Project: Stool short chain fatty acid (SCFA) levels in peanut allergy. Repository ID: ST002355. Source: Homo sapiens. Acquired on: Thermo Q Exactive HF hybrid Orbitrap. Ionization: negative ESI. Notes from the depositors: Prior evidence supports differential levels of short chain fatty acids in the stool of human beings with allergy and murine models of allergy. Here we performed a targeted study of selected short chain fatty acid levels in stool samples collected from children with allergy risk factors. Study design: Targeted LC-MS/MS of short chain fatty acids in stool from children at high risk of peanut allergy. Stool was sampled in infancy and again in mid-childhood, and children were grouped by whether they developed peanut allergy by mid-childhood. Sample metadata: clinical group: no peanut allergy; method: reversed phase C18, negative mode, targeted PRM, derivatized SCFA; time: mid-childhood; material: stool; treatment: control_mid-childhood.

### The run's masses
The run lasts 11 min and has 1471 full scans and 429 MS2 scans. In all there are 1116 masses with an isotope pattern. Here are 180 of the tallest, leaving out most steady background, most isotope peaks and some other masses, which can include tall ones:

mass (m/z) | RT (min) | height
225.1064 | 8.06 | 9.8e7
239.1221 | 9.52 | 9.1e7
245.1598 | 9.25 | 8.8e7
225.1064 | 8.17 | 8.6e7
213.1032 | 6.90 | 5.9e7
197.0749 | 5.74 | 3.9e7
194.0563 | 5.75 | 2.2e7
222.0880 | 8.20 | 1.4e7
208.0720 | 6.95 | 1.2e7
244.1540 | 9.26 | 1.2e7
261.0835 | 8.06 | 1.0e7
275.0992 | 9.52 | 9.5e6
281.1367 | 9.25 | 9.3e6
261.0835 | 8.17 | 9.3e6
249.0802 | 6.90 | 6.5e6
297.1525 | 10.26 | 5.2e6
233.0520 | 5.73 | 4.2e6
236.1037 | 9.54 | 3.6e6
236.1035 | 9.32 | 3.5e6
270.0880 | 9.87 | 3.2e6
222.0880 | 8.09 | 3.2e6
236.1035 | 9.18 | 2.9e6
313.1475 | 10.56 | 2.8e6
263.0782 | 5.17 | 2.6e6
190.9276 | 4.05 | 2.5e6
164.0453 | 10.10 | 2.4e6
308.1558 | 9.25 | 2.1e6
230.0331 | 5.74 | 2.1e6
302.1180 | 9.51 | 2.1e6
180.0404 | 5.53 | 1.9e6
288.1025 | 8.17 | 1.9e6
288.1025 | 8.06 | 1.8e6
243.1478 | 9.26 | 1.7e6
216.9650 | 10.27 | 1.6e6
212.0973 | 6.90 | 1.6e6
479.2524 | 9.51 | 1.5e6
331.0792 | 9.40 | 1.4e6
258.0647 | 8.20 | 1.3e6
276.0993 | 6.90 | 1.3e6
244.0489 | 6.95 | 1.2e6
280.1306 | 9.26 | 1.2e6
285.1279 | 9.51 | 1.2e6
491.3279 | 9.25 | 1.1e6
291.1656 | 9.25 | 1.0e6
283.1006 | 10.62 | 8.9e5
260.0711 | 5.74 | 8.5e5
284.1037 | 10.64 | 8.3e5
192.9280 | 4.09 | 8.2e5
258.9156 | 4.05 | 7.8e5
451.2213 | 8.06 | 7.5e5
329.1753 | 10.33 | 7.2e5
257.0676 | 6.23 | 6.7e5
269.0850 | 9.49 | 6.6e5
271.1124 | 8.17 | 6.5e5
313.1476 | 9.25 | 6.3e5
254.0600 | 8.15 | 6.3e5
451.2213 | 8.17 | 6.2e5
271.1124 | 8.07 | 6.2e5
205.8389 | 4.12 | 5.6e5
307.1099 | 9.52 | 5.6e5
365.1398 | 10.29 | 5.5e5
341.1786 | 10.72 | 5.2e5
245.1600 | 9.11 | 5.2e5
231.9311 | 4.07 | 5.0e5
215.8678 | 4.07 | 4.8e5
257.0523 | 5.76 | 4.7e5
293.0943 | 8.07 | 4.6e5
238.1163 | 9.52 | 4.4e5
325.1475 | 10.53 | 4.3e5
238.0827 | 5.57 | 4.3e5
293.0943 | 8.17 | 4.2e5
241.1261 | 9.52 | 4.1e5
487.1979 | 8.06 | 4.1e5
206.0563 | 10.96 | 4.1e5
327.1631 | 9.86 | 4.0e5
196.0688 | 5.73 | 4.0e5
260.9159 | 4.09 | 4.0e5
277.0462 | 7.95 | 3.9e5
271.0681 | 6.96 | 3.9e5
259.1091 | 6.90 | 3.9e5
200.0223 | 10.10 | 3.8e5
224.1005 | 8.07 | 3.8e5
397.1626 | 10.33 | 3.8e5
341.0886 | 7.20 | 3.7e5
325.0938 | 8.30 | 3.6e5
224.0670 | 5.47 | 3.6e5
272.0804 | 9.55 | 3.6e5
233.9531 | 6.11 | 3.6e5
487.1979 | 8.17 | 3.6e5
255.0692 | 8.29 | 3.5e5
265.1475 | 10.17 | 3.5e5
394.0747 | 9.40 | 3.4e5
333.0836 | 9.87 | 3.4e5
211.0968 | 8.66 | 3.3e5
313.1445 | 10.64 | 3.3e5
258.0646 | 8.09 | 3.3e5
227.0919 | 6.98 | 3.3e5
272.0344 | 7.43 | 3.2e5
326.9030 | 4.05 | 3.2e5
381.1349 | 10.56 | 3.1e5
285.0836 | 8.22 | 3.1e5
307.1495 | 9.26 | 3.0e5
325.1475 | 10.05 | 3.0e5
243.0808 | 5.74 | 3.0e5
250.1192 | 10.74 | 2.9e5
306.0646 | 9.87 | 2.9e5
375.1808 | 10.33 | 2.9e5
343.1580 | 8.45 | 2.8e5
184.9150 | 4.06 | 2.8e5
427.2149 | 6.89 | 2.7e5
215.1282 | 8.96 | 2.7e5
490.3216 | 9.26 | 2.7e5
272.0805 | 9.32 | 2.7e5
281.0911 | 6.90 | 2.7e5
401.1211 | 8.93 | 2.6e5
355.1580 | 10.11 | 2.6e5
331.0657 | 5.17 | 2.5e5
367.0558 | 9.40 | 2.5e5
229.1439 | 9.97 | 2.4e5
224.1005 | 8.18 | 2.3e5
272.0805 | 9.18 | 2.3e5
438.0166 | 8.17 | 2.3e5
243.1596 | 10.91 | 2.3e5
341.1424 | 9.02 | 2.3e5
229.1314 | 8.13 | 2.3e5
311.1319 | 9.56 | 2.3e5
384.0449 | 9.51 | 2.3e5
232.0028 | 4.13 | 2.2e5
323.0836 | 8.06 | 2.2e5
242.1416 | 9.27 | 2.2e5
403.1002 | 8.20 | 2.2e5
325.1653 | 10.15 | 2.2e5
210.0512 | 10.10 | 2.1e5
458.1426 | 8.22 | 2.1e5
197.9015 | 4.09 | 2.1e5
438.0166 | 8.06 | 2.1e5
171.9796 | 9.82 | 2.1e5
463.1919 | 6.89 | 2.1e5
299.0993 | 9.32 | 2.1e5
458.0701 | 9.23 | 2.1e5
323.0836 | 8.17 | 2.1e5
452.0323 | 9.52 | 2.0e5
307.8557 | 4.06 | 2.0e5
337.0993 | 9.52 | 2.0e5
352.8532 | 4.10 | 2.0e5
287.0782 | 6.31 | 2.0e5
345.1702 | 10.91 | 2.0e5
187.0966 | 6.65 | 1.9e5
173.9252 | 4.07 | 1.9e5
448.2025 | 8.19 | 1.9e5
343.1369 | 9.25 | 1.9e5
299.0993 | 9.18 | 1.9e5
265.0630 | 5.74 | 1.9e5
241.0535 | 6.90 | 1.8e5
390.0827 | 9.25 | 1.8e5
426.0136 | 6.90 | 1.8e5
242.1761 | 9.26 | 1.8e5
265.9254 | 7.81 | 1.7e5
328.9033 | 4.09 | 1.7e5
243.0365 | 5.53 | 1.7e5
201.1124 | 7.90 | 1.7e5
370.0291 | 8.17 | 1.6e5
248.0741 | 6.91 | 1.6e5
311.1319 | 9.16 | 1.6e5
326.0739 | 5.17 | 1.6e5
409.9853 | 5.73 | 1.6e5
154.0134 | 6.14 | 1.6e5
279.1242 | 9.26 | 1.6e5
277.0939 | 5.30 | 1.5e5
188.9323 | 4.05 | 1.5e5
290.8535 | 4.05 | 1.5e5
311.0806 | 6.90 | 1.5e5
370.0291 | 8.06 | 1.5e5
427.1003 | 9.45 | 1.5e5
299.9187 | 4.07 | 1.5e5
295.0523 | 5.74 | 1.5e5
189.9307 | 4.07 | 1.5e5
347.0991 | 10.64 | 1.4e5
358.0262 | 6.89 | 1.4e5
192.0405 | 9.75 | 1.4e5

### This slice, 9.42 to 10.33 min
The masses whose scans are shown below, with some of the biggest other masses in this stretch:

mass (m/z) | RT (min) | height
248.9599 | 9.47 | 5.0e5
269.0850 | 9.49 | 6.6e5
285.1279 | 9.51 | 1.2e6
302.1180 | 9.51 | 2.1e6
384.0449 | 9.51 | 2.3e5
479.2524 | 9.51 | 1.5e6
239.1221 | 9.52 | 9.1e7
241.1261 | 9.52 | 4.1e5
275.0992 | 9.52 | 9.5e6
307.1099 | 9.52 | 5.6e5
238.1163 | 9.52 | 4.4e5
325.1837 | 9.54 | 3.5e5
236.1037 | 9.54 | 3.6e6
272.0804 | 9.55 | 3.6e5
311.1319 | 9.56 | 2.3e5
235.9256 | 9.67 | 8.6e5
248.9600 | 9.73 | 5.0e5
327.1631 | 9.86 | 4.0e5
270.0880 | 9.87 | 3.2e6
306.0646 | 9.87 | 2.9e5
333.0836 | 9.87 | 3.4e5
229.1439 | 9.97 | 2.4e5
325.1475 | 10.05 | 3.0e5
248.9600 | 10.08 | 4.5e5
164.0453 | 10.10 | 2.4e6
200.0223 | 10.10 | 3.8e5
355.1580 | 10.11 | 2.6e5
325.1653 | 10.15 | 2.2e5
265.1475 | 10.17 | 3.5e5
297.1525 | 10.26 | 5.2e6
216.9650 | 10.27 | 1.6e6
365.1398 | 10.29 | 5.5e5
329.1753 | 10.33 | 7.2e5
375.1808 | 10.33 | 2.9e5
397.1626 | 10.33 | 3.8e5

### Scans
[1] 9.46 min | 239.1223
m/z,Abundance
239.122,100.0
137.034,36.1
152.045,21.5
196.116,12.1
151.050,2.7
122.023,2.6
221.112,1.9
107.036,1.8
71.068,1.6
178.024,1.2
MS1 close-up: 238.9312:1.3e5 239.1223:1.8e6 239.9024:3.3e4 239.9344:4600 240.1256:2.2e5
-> Mass differences fit HNCO to 196.116.

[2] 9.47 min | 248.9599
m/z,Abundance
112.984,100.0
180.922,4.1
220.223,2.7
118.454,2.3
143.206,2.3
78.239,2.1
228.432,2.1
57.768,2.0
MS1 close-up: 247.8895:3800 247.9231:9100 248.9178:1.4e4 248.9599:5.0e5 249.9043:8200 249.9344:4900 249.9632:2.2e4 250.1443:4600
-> Likely inorganic or metal-containing ion. A better scan would help confirm this. Confidence 0.78.

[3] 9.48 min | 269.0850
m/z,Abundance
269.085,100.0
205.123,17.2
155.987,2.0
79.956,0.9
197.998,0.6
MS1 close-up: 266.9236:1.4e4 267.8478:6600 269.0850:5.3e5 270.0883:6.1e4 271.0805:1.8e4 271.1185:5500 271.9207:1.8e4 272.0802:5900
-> Likely 4-heptanoylbenzenesulfonic acid, CCCCCCC(=O)c1ccc(S(=O)(=O)O)cc1 (C13H18O4S, [M-H]-). Confidence 0.79.
Peak formulas, by exact mass: 269.085 = C13H17O4S- (precursor); 205.123 = C13H17O2- (O2S lost); 155.987 = C6H4O3S-•
Candidates for C13H18O4S [M-H]-, with the chance of each: 4-heptanoylbenzenesulfonic acid, CCCCCCC(=O)c1ccc(S(=O)(=O)O)cc1, p=0.79; something else, p=0.21

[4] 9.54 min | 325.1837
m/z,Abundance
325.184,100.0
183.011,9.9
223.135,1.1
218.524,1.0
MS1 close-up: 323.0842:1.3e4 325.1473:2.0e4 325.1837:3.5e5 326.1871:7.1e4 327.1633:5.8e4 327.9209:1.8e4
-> Tentatively Dodecylbenzenesulfonic acid, CCCCCCCCCCCCc1ccc(S(=O)(=O)O)cc1 or a related isomer (C18H30O3S, [M-H]-). Confidence 0.57. Likely class: Benzene and substituted derivatives. A better scan would help confirm this.
Peak formulas, by exact mass: 325.184 = C18H29O3S- (precursor); 183.011 = C8H7O3S-

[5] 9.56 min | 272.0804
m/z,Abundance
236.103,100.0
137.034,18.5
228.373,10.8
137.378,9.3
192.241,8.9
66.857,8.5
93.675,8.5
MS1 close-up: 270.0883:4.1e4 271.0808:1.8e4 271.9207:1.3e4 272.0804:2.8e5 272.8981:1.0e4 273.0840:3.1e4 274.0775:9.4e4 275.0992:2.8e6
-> Ion C11H15ClN3O3-, likely [M-H]- of C11H16ClN3O3; structure open. Confidence 0.85.
Peak formulas, by exact mass: 236.103 = C11H14N3O3- (HCl lost)
Candidates for C11H15N3O3 [M+Cl]-, with the chance of each: 5-amino-N-(4-nitrophenyl)pentanamide, NCCCCC(=O)Nc1ccc([N+](=O)[O-])cc1 (in silico), p=0.10; 1,1-diethyl-3-(4-nitrophenyl)urea, CCN(CC)C(=O)Nc1ccc([N+](=O)[O-])cc1, p=0.06; 2-amino-3-methyl-N-(4-nitrophenyl)butanamide, CC(C)C(N)C(=O)Nc1ccc([N+](=O)[O-])cc1, p=0.04; something else, p=0.80

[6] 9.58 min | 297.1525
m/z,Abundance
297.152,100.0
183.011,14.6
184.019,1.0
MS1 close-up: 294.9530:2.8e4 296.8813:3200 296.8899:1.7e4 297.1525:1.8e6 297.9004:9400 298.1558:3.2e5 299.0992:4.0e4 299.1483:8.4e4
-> Ion C16H25O3S-, likely [M-H]- of C16H26O3S; structure open. Confidence 1.00. Likely class: Benzene and substituted derivatives.
Peak formulas, by exact mass: 297.152 = C16H25O3S- (precursor); 183.011 = C8H7O3S-
Candidates for C16H26O3S [M-H]-, with the chance of each: 4-decan-3-ylbenzenesulfonic acid, CCCCCCCC(CC)c1ccc(S(=O)(=O)O)cc1, p=0.19; 4-decan-2-ylbenzenesulfonic acid, CCCCCCCCC(C)c1ccc(S(=O)(=O)O)cc1, p=0.07; 4-decylbenzenesulfonic acid, CCCCCCCCCCc1ccc(S(=O)(=O)O)cc1, p=0.05; 4-decan-5-ylbenzenesulfonic acid, CCCCCC(CCCC)c1ccc(S(=O)(=O)O)cc1, p=0.04; C10-LAS, CCCCCCC(CCC)c1ccc(S(=O)(=O)O)cc1, p=0.04; something else, p=0.61

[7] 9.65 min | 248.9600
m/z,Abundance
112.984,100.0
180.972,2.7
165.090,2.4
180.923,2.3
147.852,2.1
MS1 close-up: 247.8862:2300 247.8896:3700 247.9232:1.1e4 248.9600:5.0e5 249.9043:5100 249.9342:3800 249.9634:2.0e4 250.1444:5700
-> Probably not a sample metabolite as such: salt cluster ion, C4O4F6Na-. Confidence 0.97.

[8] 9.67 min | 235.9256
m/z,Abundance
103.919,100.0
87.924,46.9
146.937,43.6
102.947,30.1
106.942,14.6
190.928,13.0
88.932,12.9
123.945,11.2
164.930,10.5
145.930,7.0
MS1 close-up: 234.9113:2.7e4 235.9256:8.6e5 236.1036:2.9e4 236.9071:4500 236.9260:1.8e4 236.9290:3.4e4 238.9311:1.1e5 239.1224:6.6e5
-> Likely inorganic or metal-containing ion. Confidence 0.80.

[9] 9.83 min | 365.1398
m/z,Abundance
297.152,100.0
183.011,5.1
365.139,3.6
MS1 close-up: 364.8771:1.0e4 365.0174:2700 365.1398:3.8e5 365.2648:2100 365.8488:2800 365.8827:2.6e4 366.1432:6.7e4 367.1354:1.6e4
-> This mass peaks at the same time as that of scan 6, and together they fit one molecule, C16H26O3S, as [M-H]- there and [M-H+HCOONa]- here. So this ion is probably C17H26NaO5S-.
Peak formulas, by exact mass: 365.139 = C17H26NaO5S- (precursor); 297.152 = C16H25O3S- (CHNaO2 lost); 183.011 = C8H7O3S-

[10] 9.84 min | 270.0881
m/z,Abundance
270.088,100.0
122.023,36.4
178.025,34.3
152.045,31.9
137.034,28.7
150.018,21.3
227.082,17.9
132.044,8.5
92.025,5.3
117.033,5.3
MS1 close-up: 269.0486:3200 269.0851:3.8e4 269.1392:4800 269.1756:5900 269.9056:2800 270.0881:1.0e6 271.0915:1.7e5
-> Likely N'-(4-nitrophenyl)-2-phenylacetohydrazide, O=C(Cc1ccccc1)NNc1ccc([N+](=O)[O-])cc1 (C14H13N3O3, [M-H]-). Confidence 0.74.
Peak formulas, by exact mass: 270.088 = C14H12N3O3- (precursor); 227.082 = C13H11N2O2- (HNCO lost); 178.025 = C7H4N3O3- (piece *C(=O)NNc1ccc([N+](=O)[O-])cc1); 152.045 = C6H6N3O2- (piece *NNc1ccc([N+](=O)[O-])cc1); 150.018 = C7H4NO3-; 137.034 = C6H5N2O2- (piece *Nc1ccc([N+](=O)[O-])cc1); 132.044 = C8H6NO- (piece *NC(=O)Cc1ccccc1); 122.023 = C6H4NO2- (piece *c1ccc([N+](=O)[O-])cc1); 92.025 = C4H2N3-
Candidates for C14H13N3O3 [M-H]-, with the chance of each: N'-(4-nitrophenyl)-2-phenylacetohydrazide, O=C(Cc1ccccc1)NNc1ccc([N+](=O)[O-])cc1, p=0.74; something else, p=0.26

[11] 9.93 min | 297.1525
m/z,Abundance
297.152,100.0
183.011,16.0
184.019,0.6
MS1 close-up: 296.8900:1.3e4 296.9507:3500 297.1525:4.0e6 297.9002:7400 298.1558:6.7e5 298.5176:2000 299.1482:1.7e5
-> Ion C16H25O3S-, likely [M-H]- of C16H26O3S; structure open. Confidence 1.00. Likely class: Benzene and substituted derivatives.
Peak formulas, by exact mass: 297.152 = C16H25O3S- (precursor); 183.011 = C8H7O3S-
Candidates for C16H26O3S [M-H]-, with the chance of each: 4-decan-3-ylbenzenesulfonic acid, CCCCCCCC(CC)c1ccc(S(=O)(=O)O)cc1, p=0.19; 4-decan-2-ylbenzenesulfonic acid, CCCCCCCCC(C)c1ccc(S(=O)(=O)O)cc1, p=0.07; 4-decylbenzenesulfonic acid, CCCCCCCCCCc1ccc(S(=O)(=O)O)cc1, p=0.05; 4-decan-5-ylbenzenesulfonic acid, CCCCCC(CCCC)c1ccc(S(=O)(=O)O)cc1, p=0.04; C10-LAS, CCCCCCC(CCC)c1ccc(S(=O)(=O)O)cc1, p=0.04; something else, p=0.61

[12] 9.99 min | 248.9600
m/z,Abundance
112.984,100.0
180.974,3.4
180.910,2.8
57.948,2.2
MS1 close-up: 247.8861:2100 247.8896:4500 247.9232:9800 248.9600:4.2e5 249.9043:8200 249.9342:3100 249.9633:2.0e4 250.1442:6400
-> Probably not a sample metabolite as such: salt cluster ion, C4H4O8Na3-. A better scan would help confirm this. Confidence 0.95.

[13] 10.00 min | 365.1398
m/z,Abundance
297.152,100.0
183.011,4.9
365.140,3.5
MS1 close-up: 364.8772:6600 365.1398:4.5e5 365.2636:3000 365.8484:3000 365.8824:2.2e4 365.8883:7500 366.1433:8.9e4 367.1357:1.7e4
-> This mass peaks at the same time as that of scan 6, and together they fit one molecule, C16H26O3S, as [M-H]- there and [M-H+HCOONa]- here. The ion is then C17H26NaO5S-.
Peak formulas, by exact mass: 365.140 = C17H26NaO5S- (precursor); 297.152 = C16H25O3S- (CHNaO2 lost); 183.011 = C8H7O3S-

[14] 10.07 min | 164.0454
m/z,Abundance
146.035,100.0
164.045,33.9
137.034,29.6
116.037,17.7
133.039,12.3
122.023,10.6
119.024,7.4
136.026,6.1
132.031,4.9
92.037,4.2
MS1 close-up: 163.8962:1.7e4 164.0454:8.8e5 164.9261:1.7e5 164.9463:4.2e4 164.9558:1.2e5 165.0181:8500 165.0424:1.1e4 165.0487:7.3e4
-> Mass differences fit H2O to 146.035, HCN to 137.034.

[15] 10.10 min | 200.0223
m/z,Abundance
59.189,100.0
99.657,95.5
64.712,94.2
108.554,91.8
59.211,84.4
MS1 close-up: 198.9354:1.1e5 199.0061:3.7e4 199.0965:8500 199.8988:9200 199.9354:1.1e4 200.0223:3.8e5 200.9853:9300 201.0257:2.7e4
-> Best ion formula, uncertain: C7H7ClN3O2-. This ion alone may not settle the call. Some main peaks are unassigned, so the spectrum may be mixed.

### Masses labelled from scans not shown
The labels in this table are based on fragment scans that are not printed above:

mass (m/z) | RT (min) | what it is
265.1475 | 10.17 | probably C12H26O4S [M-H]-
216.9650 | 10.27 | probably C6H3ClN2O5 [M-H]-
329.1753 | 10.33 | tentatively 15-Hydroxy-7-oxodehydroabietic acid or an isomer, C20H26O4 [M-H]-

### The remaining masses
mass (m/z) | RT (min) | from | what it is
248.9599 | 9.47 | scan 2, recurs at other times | probably an inorganic or metal-containing ion (perhaps background, or a peak's tail)
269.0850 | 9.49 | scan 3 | likely 4-heptanoylbenzenesulfonic acid, C13H18O4S [M-H]-
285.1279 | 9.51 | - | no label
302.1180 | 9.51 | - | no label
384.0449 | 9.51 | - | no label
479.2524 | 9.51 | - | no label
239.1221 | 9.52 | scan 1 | no label
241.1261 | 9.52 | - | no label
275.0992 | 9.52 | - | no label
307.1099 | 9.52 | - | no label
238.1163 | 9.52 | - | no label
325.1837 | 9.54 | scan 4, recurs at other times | tentatively Dodecylbenzenesulfonic acid or an isomer, C18H30O3S [M-H]-, usually a lab contaminant (perhaps background, or a peak's tail)
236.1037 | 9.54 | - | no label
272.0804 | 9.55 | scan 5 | probably C11H16ClN3O3 [M-H]-
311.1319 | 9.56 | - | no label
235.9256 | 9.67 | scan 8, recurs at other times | probably an inorganic or metal-containing ion (perhaps background, or a peak's tail)
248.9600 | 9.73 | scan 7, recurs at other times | probably a salt cluster ion (perhaps background, or a peak's tail)
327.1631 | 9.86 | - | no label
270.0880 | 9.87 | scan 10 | likely N'-(4-nitrophenyl)-2-phenylacetohydrazide, C14H13N3O3 [M-H]-
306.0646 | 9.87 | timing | probably [M+Cl]- of the molecule that gives 270.0880 (likely N'-(4-nitrophenyl)-2-phenylacetohydrazide)
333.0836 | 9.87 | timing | probably [M+NO3]- of the molecule that gives 270.0880 (likely N'-(4-nitrophenyl)-2-phenylacetohydrazide)
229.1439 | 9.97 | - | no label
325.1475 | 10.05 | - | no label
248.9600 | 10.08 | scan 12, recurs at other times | probably a salt cluster ion (perhaps background, or a peak's tail)
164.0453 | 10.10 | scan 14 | no label
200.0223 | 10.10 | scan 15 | tentatively C7H7ClN3O2- (the spectrum may be mixed)
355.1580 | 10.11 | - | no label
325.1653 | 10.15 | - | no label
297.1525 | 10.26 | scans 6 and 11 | probably C16H26O3S [M-H]-
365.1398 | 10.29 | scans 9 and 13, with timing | probably [M-H+HCOONa]- of the molecule that gives 297.1525 (C16H26O3S)
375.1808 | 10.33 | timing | probably [M+HCOO]- of the molecule that gives 329.1753 (tentatively 15-Hydroxy-7-oxodehydroabietic acid or an isomer)
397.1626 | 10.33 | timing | probably [M-H+HCOONa]- of the molecule that gives 329.1753 (tentatively 15-Hydroxy-7-oxodehydroabietic acid or an isomer)

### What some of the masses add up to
- At 9.87 min, 3 masses probably come from one molecule, likely N'-(4-nitrophenyl)-2-phenylacetohydrazide (C14H13N3O3): 270.0880 [M-H]-, 306.0646 [M+Cl]- and 333.0836 [M+NO3]-.
- At 10.26 min, 2 masses probably come from one molecule, C16H26O3S: 297.1525 [M-H]- and 365.1398 [M-H+HCOONa]-.
- At 10.33 min, 3 masses probably come from one molecule, tentatively 15-Hydroxy-7-oxodehydroabietic acid or an isomer (C20H26O4): 329.1753 [M-H]-, 375.1808 [M+HCOO]- and 397.1626 [M-H+HCOONa]-.